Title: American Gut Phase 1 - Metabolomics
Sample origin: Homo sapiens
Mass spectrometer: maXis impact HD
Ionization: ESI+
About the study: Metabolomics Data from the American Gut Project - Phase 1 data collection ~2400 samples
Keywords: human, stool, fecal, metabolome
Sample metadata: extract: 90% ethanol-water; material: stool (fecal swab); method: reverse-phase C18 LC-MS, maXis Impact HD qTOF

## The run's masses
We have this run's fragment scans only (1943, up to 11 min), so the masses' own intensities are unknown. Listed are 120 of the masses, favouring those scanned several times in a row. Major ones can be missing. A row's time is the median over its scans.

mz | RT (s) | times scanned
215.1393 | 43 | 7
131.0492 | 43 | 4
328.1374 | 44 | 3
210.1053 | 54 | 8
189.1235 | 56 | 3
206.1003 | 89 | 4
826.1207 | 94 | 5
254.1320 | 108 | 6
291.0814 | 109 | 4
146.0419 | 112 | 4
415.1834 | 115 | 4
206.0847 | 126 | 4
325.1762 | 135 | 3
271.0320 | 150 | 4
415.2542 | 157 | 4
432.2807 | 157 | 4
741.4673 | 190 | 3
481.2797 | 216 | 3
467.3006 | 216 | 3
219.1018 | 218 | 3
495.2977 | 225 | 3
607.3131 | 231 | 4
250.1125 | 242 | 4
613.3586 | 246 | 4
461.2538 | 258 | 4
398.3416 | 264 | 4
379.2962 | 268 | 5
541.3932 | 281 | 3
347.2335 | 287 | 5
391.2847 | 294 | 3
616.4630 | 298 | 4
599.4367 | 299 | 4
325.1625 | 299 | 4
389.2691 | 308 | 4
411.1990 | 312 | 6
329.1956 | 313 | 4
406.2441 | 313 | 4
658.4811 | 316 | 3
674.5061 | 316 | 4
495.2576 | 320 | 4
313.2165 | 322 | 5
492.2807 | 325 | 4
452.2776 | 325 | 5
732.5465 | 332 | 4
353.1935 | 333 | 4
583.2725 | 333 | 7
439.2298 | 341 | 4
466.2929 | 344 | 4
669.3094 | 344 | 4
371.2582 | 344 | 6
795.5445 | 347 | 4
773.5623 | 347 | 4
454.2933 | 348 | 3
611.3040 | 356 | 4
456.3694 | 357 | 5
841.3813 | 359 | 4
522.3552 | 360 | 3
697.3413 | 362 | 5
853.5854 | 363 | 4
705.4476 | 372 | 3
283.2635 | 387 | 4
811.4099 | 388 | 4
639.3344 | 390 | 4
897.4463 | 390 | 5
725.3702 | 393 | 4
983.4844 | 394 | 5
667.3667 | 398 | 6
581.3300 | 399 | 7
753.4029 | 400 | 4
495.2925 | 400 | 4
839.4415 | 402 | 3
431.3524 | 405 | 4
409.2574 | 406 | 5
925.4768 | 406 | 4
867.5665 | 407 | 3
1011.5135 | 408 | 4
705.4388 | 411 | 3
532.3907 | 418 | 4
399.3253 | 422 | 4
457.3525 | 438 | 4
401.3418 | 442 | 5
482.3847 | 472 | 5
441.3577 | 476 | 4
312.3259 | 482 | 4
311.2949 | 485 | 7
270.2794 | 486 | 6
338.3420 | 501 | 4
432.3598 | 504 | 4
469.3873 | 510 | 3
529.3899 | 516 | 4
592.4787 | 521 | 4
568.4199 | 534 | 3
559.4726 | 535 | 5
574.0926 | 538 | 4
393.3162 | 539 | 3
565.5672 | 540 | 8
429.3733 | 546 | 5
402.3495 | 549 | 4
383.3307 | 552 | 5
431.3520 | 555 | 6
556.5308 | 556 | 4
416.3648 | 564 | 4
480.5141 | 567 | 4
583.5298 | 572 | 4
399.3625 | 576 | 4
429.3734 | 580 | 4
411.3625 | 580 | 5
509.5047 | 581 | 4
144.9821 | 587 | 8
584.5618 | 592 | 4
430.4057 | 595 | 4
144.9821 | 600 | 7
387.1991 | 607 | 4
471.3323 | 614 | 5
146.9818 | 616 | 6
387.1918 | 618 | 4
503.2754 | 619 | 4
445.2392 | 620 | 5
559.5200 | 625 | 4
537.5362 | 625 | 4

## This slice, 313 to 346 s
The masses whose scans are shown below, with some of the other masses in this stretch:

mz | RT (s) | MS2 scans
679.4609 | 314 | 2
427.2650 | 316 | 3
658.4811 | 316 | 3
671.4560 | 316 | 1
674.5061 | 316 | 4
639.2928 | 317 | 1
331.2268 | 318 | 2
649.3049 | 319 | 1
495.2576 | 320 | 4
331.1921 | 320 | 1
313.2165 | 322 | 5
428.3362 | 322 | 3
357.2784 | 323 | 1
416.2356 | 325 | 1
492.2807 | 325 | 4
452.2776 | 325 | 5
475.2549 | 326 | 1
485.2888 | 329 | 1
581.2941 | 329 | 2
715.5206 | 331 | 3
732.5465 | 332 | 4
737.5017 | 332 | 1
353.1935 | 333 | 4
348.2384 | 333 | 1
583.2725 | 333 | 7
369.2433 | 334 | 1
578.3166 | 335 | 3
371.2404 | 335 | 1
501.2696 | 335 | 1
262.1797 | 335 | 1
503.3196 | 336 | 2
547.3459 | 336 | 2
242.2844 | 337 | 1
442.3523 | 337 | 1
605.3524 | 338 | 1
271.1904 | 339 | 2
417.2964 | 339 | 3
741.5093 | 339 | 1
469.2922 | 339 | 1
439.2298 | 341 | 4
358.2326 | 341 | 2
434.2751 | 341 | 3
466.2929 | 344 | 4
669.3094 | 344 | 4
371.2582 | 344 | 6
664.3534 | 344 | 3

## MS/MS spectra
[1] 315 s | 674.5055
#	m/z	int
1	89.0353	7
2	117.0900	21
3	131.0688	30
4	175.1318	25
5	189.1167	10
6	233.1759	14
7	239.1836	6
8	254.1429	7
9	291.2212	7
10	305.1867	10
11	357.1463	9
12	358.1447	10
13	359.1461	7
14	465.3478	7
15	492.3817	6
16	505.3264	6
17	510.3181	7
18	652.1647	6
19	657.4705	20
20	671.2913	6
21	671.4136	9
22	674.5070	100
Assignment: Best ion formula, uncertain: C33H72NO12+. This scan alone may not settle the call.

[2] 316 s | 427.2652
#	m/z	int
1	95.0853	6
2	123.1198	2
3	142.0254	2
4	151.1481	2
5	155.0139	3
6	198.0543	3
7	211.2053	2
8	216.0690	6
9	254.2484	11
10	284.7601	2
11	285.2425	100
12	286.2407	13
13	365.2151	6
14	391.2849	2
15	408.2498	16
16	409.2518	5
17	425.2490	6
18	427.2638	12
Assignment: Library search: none. Ranked ion formulas (unconfirmed): C18H39N2O9+, score 0.17. By mass alone: 95.0853 C7H11+.

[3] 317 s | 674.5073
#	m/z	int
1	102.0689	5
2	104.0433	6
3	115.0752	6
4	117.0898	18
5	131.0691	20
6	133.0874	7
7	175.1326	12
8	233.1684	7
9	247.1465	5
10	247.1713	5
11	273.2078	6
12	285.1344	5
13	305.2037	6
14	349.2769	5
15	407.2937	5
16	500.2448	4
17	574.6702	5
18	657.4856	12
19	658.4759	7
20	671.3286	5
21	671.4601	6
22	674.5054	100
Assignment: Best ion formula, uncertain: C33H72NO12+. This scan alone may not settle the call.

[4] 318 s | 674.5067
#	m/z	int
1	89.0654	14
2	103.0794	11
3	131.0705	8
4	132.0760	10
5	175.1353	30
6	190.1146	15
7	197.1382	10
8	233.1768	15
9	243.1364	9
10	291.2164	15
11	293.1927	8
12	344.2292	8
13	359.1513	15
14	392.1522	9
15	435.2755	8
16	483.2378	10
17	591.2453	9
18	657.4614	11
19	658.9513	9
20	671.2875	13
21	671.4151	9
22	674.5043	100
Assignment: Best ion formula, uncertain: C33H72NO12+. This scan alone may not settle the call.

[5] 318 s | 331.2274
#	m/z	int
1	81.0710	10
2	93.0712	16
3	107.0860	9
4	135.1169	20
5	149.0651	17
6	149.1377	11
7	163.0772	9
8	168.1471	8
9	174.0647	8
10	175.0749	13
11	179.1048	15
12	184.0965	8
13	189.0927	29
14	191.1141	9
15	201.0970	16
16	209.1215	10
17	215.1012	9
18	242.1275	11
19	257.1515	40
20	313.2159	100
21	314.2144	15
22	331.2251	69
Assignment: Ion C21H31O3+, likely [M+H]+ of C21H30O3; structure open.

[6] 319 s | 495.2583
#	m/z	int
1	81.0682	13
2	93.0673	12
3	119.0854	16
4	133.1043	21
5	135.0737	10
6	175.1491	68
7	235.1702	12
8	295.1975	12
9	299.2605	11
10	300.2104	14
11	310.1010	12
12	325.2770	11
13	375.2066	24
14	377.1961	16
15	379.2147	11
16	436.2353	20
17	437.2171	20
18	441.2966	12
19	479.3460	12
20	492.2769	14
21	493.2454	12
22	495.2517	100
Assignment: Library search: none. Formula: undetermined. By mass alone: 119.0854 C9H11+.

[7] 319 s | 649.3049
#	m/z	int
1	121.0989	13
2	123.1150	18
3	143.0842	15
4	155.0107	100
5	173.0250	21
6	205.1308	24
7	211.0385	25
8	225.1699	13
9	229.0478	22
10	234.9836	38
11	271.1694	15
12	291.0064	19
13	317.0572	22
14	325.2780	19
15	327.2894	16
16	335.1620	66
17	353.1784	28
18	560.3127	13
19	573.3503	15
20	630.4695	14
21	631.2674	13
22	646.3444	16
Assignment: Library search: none. Formula: undetermined.

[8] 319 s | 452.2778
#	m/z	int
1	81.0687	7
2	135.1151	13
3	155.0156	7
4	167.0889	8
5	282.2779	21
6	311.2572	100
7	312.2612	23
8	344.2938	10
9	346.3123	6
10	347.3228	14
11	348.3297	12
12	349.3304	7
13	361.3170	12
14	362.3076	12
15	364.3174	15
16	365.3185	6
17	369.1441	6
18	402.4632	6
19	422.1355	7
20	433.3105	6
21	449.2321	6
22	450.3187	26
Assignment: LPE 16:1, C21H42NO7P, [M+H]+; lysophosphatidylethanolamine by its class-specific fragments.
Fragment ions: 311.2572 C19H35O3+ (loss of C2H8NO4P); 282.2779 C18H36NO+ (loss of C3H7O6P); 81.0687 C6H9+

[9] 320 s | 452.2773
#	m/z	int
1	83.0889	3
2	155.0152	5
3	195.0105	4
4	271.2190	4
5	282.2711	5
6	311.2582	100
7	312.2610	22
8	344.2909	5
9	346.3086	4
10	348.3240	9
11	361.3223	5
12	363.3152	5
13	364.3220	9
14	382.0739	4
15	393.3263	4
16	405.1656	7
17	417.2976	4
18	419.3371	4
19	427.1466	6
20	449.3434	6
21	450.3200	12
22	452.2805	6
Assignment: Fragments are those of a lysophosphatidylethanolamine. Mass fits LPE 16:1, C21H42NO7P, as [M+H]+.
Fragment ions: 452.2805 C21H43NO7P+ precursor; 311.2582 C19H35O3+ (loss of C2H8NO4P)

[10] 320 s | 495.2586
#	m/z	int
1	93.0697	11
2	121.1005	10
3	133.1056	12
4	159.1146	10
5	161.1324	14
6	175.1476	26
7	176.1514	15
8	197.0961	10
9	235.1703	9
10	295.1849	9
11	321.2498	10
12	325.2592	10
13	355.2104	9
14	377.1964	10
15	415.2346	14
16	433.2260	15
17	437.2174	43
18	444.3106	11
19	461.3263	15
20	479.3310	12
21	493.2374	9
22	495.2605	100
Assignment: Best ion formula, uncertain: C26H39O9+.

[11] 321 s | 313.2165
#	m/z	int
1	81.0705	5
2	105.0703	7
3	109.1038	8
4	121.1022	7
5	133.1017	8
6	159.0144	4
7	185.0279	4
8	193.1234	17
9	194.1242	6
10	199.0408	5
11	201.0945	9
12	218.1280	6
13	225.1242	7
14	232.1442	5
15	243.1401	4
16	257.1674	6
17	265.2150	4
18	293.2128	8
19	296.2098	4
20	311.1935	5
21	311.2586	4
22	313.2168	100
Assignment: Best ion formula, uncertain: C21H29O2+.

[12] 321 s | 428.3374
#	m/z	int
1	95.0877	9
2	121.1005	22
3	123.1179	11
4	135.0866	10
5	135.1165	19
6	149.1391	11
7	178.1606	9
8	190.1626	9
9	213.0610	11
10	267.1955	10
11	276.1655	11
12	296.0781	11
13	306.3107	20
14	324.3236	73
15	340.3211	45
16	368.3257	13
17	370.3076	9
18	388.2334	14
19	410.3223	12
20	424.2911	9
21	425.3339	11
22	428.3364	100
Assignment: Best ion formula, uncertain: C24H46NO5+.

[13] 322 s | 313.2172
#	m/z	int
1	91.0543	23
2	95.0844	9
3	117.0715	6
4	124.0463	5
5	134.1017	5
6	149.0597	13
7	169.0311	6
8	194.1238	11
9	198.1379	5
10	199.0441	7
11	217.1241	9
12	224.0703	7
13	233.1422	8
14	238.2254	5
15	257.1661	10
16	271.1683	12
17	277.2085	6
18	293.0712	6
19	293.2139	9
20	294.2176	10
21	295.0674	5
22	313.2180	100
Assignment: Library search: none. Ranked ion formulas (unconfirmed): C21H29O2+, score 0.19. By mass alone: 91.0543 C7H7+.

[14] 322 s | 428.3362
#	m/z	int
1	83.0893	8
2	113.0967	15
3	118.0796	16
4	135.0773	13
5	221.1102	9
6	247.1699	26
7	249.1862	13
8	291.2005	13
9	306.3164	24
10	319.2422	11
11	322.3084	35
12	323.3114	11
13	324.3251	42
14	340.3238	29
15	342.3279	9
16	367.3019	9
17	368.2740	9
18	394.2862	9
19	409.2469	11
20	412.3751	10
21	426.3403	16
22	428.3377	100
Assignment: Best ion formula, uncertain: C24H46NO5+. The call may need more than this one scan.

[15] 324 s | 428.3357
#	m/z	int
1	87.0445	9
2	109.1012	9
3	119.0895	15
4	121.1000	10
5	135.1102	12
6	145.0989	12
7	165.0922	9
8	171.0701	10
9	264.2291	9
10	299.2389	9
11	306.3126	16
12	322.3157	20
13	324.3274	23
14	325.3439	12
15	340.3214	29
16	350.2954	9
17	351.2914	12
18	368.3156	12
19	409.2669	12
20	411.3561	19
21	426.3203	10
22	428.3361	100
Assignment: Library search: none. Formula: undetermined. Precursor loses C2H4O2 to 368.3156. By mass alone: 109.1012 C8H13+, 87.0445 C4H7O2+.

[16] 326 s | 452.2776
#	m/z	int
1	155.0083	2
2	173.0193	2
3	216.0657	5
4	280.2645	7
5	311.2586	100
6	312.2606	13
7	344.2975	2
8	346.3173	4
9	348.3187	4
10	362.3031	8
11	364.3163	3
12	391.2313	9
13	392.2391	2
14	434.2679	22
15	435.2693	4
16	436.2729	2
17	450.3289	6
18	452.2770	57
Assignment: Level 3: LPE 16:1 | C21H42NO7P | [M+H]+.
Fragment ions: 452.2770 C21H43NO7P+ precursor; 434.2679 C21H41NO6P+ (loss of H2O); 311.2586 C19H35O3+ (loss of C2H8NO4P); 280.2645 C18H34NO+ (loss of C3H9O6P)

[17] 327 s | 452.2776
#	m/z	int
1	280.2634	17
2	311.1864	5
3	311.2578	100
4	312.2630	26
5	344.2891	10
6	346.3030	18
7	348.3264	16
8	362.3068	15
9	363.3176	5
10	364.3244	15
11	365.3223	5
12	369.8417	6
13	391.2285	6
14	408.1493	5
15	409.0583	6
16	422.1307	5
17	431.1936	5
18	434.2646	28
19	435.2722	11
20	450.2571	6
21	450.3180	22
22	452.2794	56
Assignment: Lipid: LPE 16:1 (C21H42NO7P, [M+H]+).
Fragment ions: 452.2794 C21H43NO7P+ precursor; 434.2646 C21H41NO6P+ (loss of H2O); 311.2578 C19H35O3+ (loss of C2H8NO4P); 280.2634 C18H34NO+ (loss of C3H9O6P)

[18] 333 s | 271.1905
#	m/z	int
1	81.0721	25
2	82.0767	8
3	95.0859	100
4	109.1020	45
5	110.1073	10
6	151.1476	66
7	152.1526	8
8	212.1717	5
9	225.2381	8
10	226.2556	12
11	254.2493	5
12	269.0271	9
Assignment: Ion C15H27O4+, likely [M+H]+ of C15H26O4; structure open. (p = 0.91).
Ranked candidates for C15H26O4 [M+H]+: 8% [(Z)-2-acetyloxyundec-5-enyl] acetate, CCCCCC=CCCC(COC(C)=O)OC(C)=O; 4% CC(=O)OCCC1C(C)(C)CCCC1(C)OC(C)=O; 3% CCCCCC=CCC(CCOC(C)=O)OC(C)=O (in silico); 85% none of these
Fragment ions: 151.1476 C11H19+ (loss of C4H8O4); 109.1020 C8H13+ (loss of C7H14O4); 95.0859 C7H11+ (loss of C8H16O4)

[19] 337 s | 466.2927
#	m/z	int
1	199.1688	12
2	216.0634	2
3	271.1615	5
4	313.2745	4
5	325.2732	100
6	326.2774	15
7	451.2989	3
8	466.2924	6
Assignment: LPE 17:1, C22H44NO7P, [M+H]+; lysophosphatidylethanolamine by its class-specific fragments.
Fragment ions: 466.2924 C22H45NO7P+ precursor; 325.2732 C20H37O3+ (loss of C2H8NO4P); 199.1688 C12H23O2+

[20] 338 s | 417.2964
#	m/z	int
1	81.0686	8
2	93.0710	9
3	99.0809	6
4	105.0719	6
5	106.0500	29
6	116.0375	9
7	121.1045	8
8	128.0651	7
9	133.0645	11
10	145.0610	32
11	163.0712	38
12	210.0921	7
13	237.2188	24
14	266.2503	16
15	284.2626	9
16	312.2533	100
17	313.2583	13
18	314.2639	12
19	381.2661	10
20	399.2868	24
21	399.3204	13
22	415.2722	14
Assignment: The ion is C21H41N2O6+. (p = 0.98).
Fragment ions: 399.2868 C21H39N2O5+ (loss of H2O); 312.2533 C18H34NO3+ (loss of C3H7NO3); 210.0921 C14H12NO+; 163.0712 C5H11N2O4+; 145.0610 C5H9N2O3+; 133.0645 C9H9O+; 106.0500 C3H8NO3+; 99.0809 C6H11O+

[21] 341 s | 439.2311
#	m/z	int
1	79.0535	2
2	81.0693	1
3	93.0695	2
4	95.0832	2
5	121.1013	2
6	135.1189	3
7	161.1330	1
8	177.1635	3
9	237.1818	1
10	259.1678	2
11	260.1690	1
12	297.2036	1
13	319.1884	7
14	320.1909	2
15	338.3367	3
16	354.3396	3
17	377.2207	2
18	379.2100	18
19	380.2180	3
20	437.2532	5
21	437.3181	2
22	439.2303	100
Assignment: Ion C21H36NaO8+, likely [M+Na]+ of C21H36O8; structure open. (p = 0.94).
Fragment ions: 439.2303 C21H36NaO8+ precursor; 259.1678 C15H24NaO2+ (loss of C6H12O6); 237.1818 C13H26NaO2+; 177.1635 C13H21+; 161.1330 C12H17+; 121.1013 C9H13+; 93.0695 C7H9+; 81.0693 C6H9+; 79.0535 C6H7+

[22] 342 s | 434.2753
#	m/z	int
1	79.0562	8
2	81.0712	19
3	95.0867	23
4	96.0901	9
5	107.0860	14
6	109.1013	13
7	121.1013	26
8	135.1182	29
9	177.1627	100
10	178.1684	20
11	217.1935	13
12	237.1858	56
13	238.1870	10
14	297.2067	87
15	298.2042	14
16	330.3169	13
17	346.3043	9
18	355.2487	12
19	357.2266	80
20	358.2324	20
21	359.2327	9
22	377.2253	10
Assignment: Comes out with scan 21, and together they fit one molecule, C21H36O8, as [M+Na]+ there and [M+NH4]+ here. So this ion is probably C21H40NO8+.
Ranked candidates for C21H36O8 [M+NH4]+: 7% [7-acetyloxy-4,4-bis(3-acetyloxypropyl)heptyl] acetate, CC(=O)OCCCC(CCCOC(C)=O)(CCCOC(C)=O)CCCOC(C)=O; 5% [(2S,3S,4R)-2,3,4-triacetyloxytridecyl] acetate, CCCCCCCCCC(OC(C)=O)C(OC(C)=O)C(COC(C)=O)OC(C)=O; 88% none of these
Fragment ions: 357.2266 C19H33O6+ (loss of C2H7NO2); 355.2487 C20H35O5+ (loss of CH5NO3); 297.2067 C17H29O4+ (loss of C4H11NO4); 237.1858 C15H25O2+ (loss of C6H15NO6); 217.1935 C16H25+; 177.1627 C13H21+; 121.1013 C9H13+; 109.1013 C8H13+; 107.0860 C8H11+

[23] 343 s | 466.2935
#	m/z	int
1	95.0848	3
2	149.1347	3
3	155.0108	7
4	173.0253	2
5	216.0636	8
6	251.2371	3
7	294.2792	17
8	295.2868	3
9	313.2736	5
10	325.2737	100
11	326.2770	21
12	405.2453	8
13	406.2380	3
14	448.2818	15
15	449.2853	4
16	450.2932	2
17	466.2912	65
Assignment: Fragments are those of a lysophosphatidylethanolamine. Mass fits LPE 17:1, C22H44NO7P, as [M+H]+.
Fragment ions: 466.2912 C22H45NO7P+ precursor; 448.2818 C22H43NO6P+ (loss of H2O); 325.2737 C20H37O3+ (loss of C2H8NO4P); 313.2736 C19H37O3+ (loss of C3H8NO4P); 294.2792 C19H36NO+ (loss of C3H9O6P); 216.0636 C5H15NO6P+; 155.0108 C3H8O5P+

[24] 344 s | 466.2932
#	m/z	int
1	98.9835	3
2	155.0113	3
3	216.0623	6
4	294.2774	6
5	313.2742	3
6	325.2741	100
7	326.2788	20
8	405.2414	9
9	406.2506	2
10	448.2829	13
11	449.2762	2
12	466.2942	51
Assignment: LPE 17:1, C22H44NO7P, [M+H]+; lysophosphatidylethanolamine by its class-specific fragments.
Fragment ions: 466.2942 C22H45NO7P+ precursor; 448.2829 C22H43NO6P+ (loss of H2O); 405.2414 C20H38O6P+ (loss of C2H7NO); 325.2741 C20H37O3+ (loss of C2H8NO4P); 294.2774 C19H36NO+ (loss of C3H9O6P); 216.0623 C5H15NO6P+

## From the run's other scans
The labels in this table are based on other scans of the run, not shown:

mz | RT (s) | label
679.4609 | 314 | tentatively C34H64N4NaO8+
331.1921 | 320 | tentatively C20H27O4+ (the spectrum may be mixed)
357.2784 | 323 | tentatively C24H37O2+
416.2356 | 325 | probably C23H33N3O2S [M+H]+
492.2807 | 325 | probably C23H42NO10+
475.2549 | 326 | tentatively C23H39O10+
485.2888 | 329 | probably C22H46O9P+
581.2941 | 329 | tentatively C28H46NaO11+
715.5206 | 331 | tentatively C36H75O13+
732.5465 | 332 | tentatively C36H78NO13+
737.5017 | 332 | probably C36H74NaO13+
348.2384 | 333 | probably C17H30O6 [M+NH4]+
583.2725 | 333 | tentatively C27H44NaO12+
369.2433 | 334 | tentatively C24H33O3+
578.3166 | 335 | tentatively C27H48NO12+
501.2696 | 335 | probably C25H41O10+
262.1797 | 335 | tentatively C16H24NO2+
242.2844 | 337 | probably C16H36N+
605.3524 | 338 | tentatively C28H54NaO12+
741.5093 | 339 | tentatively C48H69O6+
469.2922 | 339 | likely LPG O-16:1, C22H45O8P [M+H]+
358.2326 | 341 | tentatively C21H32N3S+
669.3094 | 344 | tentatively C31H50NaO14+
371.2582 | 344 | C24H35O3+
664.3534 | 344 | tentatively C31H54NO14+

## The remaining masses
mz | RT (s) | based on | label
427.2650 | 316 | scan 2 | not assigned
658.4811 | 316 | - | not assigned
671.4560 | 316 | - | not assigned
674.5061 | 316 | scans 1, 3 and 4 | tentatively C33H72NO12+
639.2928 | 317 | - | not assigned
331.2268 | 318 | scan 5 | probably C21H30O3 [M+H]+
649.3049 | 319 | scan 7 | not assigned
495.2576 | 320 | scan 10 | tentatively C26H39O9+
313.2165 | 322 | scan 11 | tentatively C21H29O2+
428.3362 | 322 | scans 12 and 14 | tentatively C24H46NO5+
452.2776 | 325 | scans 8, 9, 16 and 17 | LPE 16:1, C21H42NO7P [M+H]+
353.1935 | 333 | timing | probably [M+Na]+ of the molecule that gives 348.2384 (C17H30O6)
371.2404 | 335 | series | likely a PEG-type polymer or detergent, one of a series with steps of C2H4O
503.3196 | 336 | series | likely a PEG-type polymer or detergent, one of a series with steps of C2H4O
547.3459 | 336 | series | likely a PEG-type polymer or detergent, one of a series with steps of C2H4O
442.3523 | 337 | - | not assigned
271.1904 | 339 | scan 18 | probably C15H26O4 [M+H]+
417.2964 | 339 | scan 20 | C21H41N2O6+
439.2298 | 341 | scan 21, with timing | probably [M+Na]+ of the molecule that gives 434.2751 (C21H36O8)
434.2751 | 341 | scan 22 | probably C21H36O8 [M+NH4]+
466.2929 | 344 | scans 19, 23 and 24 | LPE 17:1, C22H44NO7P [M+H]+

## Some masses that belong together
- At 333 s, 2 masses probably come from one molecule, C17H30O6: 348.2384 [M+NH4]+ and 353.1935 [M+Na]+.
- At 341 s, 2 masses probably come from one molecule, C21H36O8: 434.2751 [M+NH4]+ and 439.2298 [M+Na]+.